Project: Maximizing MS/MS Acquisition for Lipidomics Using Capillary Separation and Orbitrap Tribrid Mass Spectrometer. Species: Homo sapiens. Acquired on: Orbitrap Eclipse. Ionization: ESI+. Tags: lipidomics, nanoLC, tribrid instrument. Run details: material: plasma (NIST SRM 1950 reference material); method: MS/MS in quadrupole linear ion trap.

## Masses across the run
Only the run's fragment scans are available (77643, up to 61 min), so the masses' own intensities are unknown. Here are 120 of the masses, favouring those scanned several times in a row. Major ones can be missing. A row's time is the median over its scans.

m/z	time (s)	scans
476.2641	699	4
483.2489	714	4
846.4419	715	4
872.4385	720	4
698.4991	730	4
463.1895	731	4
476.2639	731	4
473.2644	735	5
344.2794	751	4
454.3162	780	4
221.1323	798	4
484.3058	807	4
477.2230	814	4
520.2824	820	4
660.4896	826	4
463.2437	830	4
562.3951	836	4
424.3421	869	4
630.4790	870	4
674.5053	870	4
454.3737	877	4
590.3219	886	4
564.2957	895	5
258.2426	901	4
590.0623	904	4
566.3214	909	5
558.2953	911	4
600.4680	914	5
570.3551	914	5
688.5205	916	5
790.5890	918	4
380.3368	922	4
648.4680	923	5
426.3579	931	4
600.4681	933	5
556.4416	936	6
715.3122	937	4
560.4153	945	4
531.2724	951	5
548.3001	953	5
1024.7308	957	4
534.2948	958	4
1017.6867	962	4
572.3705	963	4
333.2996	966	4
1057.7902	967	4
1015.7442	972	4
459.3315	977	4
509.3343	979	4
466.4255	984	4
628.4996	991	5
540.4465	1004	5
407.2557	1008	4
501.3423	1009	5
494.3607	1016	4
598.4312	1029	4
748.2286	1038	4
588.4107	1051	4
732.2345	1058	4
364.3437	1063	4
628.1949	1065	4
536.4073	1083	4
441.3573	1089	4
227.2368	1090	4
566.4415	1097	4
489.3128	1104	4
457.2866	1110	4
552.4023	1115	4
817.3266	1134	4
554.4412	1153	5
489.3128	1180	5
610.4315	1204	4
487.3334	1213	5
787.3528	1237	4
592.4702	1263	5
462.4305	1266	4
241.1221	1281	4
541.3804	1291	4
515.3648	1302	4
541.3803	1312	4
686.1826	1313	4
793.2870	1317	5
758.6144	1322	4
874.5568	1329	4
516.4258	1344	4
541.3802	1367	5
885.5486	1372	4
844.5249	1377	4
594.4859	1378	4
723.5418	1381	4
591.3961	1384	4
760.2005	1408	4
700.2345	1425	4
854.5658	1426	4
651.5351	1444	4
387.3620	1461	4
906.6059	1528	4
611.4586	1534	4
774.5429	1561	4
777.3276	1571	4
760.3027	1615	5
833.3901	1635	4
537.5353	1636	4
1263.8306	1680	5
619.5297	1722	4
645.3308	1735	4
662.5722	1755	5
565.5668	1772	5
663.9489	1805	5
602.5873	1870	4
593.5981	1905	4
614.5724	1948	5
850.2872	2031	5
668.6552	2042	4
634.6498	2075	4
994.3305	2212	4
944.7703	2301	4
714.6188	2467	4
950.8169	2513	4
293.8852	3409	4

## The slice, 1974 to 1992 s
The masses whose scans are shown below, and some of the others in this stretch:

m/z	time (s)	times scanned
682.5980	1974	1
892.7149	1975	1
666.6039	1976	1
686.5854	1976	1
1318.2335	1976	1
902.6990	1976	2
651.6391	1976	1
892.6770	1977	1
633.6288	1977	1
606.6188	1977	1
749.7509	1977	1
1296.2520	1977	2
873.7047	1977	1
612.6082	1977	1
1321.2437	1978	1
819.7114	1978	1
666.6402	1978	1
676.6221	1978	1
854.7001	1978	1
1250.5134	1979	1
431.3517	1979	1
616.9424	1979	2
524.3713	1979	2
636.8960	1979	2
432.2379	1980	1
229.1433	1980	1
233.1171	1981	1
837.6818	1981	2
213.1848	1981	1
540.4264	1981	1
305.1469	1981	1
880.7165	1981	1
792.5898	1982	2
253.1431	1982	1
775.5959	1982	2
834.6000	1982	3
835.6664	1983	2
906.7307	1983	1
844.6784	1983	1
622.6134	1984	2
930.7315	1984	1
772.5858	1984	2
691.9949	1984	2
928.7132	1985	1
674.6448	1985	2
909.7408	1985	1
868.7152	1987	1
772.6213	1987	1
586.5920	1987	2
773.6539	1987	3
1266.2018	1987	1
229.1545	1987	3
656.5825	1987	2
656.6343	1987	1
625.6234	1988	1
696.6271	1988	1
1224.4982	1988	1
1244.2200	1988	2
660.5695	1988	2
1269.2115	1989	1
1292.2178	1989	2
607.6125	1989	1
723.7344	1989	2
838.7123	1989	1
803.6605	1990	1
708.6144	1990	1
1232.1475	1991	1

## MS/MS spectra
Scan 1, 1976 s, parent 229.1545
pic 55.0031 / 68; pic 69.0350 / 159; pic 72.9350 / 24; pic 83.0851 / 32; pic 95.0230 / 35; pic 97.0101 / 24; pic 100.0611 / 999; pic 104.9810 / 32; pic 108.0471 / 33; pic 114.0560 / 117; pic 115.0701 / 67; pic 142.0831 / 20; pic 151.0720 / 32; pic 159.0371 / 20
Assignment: Ion formula probably C11H21N2O3+. This scan alone may not settle the call. Some main peaks are unassigned, so the spectrum may be mixed.

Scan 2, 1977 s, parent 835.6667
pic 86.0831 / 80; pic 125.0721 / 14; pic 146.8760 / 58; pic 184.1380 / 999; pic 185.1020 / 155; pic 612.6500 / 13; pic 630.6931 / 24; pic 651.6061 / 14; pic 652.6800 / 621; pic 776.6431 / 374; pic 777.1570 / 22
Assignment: The ion is C47H93N2NaO6P+. This scan alone may not settle the call.

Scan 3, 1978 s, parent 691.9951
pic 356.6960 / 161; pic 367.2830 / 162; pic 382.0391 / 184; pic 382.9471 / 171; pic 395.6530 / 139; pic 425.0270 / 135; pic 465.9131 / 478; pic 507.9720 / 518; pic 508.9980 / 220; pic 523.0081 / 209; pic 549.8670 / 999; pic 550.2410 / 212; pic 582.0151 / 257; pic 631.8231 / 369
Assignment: Likely inorganic or metal-containing ion. Confidence 0.65.

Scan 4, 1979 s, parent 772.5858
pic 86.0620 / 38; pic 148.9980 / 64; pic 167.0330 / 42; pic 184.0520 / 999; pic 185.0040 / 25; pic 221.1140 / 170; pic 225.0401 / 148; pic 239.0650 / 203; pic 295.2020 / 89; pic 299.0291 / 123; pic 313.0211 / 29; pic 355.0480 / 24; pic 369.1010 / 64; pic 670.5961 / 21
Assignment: Ion formula probably C43H83NO8P+.
Annotated peaks: 295.2020 C14H32O4P+; 167.0330 C8H7O4+

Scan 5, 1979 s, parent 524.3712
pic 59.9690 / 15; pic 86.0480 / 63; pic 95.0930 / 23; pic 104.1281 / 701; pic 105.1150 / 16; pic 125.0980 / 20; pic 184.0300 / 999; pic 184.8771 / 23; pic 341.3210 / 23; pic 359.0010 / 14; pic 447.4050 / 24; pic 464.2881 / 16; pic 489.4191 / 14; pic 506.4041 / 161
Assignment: The ion is C26H55NO7P+. This scan alone may not settle the call.

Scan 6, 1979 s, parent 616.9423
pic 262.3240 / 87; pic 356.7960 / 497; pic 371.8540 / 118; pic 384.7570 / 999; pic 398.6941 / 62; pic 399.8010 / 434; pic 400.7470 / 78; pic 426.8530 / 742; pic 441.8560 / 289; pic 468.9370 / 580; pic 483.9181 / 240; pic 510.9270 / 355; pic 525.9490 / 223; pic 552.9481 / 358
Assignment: Likely inorganic or metal-containing ion. Confidence 0.65.

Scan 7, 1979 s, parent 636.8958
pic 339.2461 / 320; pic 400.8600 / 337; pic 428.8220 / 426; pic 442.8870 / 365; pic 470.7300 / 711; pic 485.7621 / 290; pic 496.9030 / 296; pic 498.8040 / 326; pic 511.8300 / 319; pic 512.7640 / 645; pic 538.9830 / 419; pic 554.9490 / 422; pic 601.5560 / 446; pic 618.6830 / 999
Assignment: Likely inorganic or metal-containing ion. Confidence 0.65.

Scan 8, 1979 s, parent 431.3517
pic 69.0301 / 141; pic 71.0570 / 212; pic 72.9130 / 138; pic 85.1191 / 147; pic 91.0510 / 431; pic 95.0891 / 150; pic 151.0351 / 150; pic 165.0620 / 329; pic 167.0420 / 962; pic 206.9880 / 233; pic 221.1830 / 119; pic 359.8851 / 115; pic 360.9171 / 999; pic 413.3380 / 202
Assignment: Ion formula probably C28H47O3+. Some main peaks are unassigned, so the spectrum may be mixed.

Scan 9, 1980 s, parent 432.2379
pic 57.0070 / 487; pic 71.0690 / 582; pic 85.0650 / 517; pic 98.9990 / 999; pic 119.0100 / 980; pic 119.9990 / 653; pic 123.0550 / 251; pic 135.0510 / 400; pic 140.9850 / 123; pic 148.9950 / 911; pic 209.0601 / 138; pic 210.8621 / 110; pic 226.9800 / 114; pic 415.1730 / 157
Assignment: Formula: undetermined. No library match.

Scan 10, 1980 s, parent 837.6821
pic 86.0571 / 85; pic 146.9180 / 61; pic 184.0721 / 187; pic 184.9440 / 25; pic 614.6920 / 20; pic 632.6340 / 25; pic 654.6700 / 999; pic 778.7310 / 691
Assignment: The ion is C47H95N2NaO6P+. This scan alone may not settle the call.

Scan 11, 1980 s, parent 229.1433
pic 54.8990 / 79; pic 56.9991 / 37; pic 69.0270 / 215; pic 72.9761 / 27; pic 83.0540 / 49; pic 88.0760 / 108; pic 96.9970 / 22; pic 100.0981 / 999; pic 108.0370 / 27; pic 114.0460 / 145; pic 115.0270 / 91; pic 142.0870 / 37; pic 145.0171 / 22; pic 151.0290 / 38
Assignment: Ion formula probably C12H21O4+. Another ion of the same compound would help confirm this. Some main peaks are unassigned, so the spectrum may be mixed.

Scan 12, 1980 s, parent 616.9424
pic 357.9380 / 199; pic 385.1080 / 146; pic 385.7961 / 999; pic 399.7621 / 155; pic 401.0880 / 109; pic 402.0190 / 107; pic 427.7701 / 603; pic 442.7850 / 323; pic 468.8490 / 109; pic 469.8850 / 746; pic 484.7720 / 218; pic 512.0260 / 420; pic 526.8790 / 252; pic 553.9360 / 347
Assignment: Likely inorganic or metal-containing ion. Confidence 0.65.

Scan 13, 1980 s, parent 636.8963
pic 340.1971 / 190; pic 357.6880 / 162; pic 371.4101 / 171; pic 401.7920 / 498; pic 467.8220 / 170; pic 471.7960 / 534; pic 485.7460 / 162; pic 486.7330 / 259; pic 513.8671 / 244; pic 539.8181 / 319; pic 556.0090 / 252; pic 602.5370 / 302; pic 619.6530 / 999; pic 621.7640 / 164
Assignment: Likely inorganic or metal-containing ion. Confidence 0.65.

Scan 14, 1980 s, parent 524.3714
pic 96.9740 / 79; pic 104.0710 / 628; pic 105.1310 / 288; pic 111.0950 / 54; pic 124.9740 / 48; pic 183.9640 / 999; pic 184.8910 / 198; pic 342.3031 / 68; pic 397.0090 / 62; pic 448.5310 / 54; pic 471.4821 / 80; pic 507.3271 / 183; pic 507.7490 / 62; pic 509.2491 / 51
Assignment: Ion formula probably C26H55NO7P+.

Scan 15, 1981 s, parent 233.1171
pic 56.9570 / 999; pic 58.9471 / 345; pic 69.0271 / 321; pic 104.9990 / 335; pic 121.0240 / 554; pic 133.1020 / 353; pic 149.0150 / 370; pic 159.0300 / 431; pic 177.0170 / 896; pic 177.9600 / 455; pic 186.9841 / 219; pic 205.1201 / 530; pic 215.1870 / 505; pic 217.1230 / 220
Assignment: Formula: undetermined. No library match.

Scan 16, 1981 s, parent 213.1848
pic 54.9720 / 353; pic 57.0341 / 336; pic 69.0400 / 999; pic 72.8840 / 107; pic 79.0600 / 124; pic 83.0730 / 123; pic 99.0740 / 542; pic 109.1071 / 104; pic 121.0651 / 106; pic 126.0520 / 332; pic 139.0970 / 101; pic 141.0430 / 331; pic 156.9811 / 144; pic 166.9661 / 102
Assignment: Ion formula probably C13H25O2+. Some main peaks are unassigned, so the spectrum may be mixed.

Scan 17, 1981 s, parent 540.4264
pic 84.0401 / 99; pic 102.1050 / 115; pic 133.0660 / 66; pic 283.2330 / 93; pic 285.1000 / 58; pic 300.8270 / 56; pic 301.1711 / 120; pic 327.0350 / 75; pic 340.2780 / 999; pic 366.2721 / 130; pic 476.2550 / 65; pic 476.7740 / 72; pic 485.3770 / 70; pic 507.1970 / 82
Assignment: Ion formula probably C31H58NO6+. Some main peaks are unassigned, so the spectrum may be mixed.

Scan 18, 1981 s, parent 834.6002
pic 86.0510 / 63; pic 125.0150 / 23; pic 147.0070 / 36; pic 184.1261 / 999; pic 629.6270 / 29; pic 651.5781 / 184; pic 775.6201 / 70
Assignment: Ion formula probably C48H85NO8P+.

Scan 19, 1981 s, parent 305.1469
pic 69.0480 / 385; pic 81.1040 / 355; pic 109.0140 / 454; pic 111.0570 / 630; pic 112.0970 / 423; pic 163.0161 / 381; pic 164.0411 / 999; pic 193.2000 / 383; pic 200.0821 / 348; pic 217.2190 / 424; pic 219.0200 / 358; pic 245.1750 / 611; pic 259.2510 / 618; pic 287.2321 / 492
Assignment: Ion formula probably C14H22N2NaO4+. Another ion of the same compound would help confirm this. Some main peaks are unassigned, so the spectrum may be mixed.

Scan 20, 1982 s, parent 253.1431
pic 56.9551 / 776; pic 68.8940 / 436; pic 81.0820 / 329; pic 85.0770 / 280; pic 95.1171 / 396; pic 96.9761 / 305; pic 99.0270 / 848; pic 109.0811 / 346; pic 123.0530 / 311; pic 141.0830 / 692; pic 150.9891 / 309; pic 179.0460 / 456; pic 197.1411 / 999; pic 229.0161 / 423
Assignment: Formula: undetermined. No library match.

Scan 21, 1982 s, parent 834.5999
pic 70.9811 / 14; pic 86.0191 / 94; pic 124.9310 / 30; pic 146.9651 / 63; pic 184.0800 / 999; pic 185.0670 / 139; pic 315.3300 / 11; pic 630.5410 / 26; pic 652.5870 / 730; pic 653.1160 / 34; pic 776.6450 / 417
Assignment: Ion formula probably C48H85NO8P+.

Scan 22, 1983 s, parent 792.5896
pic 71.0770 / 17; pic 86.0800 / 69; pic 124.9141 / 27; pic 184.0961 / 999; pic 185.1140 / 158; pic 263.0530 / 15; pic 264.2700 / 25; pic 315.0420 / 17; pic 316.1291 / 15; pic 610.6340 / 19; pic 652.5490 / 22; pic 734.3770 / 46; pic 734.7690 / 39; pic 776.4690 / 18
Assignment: Likely formula C46H82NO7P ([M+H]+, ion C46H83NO7P+). Confidence 0.86. Likely class: Glycerophospholipids. This scan alone may not settle the call.
Annotated peaks: 184.0961 C9H14NO3+

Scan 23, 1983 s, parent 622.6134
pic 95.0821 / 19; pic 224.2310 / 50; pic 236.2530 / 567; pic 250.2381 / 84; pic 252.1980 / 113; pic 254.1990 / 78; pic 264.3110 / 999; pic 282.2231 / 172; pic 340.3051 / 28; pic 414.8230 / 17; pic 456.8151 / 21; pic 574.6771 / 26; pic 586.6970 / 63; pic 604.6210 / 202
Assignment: Ion formula probably C40H80NO3+. Some main peaks are unassigned, so the spectrum may be mixed.

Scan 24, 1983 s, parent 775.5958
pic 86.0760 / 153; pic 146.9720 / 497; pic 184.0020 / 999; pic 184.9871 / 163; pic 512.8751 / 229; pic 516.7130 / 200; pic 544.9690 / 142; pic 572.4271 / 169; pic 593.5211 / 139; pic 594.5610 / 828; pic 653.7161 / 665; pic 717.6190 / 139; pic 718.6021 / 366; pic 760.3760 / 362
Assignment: Likely the lipid PC 34:2 (C42H80NO8P, [M+NH4]+). Confidence 0.90.
Annotated peaks: 594.5610 C41H72NO+; 572.4271 C28H63NO8P+; 184.9871 C6H4NO4P+•; 146.9720 C3H2NO4P+•

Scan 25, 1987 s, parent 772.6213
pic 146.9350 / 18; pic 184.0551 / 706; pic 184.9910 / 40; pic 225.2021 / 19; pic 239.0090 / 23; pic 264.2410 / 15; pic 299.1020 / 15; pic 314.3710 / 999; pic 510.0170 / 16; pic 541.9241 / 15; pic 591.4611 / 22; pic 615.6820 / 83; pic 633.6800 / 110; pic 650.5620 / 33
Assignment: Ion formula probably C44H87NO7P+. Some main peaks are unassigned, so the spectrum may be mixed.

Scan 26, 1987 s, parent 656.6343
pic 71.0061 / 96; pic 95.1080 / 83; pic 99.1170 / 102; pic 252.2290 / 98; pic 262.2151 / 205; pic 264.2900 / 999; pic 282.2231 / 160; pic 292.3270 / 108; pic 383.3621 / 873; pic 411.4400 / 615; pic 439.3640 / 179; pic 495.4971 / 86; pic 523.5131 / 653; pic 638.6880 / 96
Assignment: Ion formula probably C44H82NO2+.

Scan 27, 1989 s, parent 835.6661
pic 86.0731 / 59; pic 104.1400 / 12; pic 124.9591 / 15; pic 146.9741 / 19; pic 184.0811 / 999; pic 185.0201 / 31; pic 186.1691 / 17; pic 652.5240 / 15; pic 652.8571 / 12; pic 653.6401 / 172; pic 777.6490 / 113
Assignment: The ion is C47H93N2NaO6P+. This scan alone may not settle the call.

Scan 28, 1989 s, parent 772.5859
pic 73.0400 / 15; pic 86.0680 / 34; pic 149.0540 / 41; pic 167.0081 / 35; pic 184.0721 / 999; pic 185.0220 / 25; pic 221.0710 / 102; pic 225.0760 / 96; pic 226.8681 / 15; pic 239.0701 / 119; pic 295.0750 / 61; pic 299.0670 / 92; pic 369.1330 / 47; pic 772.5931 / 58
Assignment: The ion is C43H83NO8P+. Confidence 1.00. Likely class: Glycerophospholipids.
Annotated peaks: 299.0670 C13H16O6P+; 239.0701 C15H11O3+; 225.0760 C11H13O5+; 184.0721 C5H15NO4P+

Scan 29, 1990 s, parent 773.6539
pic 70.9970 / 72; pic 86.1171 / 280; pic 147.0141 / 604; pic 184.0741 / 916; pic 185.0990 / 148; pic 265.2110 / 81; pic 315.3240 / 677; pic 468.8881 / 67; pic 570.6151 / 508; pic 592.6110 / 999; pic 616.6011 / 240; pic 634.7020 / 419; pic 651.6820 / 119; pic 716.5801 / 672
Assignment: Level 3: SM 39:1;O2 | C44H89N2O6P | [M+H]+.
Annotated peaks: 616.6011 C41H78NO2+; 315.3240 C20H43O2+

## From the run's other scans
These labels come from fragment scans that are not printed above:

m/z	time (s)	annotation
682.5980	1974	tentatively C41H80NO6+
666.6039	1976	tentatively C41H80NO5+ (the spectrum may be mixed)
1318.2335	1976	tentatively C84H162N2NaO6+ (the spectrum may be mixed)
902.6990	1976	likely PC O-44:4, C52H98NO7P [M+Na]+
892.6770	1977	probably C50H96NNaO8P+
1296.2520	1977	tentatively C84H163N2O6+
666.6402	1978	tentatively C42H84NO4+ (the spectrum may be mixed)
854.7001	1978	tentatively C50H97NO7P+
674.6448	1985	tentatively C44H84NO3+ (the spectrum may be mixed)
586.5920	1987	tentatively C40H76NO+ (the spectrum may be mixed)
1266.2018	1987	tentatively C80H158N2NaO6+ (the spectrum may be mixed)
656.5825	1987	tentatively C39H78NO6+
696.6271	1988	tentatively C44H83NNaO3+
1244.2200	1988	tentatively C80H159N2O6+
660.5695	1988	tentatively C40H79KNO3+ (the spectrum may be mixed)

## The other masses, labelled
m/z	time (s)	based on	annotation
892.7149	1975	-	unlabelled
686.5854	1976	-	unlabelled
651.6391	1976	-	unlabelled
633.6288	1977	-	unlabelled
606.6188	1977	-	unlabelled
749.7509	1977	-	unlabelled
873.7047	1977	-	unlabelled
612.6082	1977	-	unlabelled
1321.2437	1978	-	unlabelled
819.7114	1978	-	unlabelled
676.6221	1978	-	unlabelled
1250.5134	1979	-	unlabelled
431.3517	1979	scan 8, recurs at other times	tentatively C28H47O3+ (the spectrum may be mixed) (perhaps background, or a peak's tail)
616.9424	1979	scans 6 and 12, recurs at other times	probably an inorganic or metal-containing ion (perhaps background, or a peak's tail)
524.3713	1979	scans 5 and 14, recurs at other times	probably C26H55NO7P+ (perhaps background, or a peak's tail)
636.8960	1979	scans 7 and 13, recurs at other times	probably an inorganic or metal-containing ion (perhaps background, or a peak's tail)
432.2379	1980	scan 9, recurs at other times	unlabelled (perhaps background, or a peak's tail)
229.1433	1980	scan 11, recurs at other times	tentatively C12H21O4+ (the spectrum may be mixed) (perhaps background, or a peak's tail)
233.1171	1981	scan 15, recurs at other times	unlabelled (perhaps background, or a peak's tail)
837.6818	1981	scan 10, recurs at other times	probably C47H95N2NaO6P+ (perhaps background, or a peak's tail)
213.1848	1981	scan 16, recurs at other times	tentatively C13H25O2+ (the spectrum may be mixed) (perhaps background, or a peak's tail)
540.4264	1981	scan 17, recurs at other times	tentatively C31H58NO6+ (the spectrum may be mixed) (perhaps background, or a peak's tail)
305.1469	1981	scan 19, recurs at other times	tentatively C14H22N2NaO4+ (the spectrum may be mixed) (perhaps background, or a peak's tail)
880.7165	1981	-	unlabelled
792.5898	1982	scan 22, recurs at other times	probably C46H82NO7P [M+H]+ (perhaps background, or a peak's tail)
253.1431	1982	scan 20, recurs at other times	unlabelled (perhaps background, or a peak's tail)
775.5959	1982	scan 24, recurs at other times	likely PC 34:2, C42H80NO8P [M+NH4]+ (perhaps background, or a peak's tail)
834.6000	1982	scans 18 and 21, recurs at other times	tentatively C48H85NO8P+ (perhaps background, or a peak's tail)
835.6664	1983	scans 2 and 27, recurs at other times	probably C47H93N2NaO6P+ (perhaps background, or a peak's tail)
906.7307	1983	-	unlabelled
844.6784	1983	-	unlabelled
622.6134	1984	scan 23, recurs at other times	tentatively C40H80NO3+ (the spectrum may be mixed) (perhaps background, or a peak's tail)
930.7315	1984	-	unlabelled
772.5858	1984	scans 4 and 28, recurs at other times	tentatively C43H83NO8P+ (perhaps background, or a peak's tail)
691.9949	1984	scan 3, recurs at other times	probably an inorganic or metal-containing ion (perhaps background, or a peak's tail)
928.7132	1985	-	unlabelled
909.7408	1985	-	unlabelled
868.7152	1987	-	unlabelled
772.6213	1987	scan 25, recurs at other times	tentatively C44H87NO7P+ (the spectrum may be mixed) (perhaps background, or a peak's tail)
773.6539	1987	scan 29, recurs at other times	SM 39:1;O2, C44H89N2O6P [M+H]+ (perhaps background, or a peak's tail)
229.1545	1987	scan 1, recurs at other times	tentatively C11H21N2O3+ (the spectrum may be mixed) (perhaps background, or a peak's tail)
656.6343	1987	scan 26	tentatively C44H82NO2+
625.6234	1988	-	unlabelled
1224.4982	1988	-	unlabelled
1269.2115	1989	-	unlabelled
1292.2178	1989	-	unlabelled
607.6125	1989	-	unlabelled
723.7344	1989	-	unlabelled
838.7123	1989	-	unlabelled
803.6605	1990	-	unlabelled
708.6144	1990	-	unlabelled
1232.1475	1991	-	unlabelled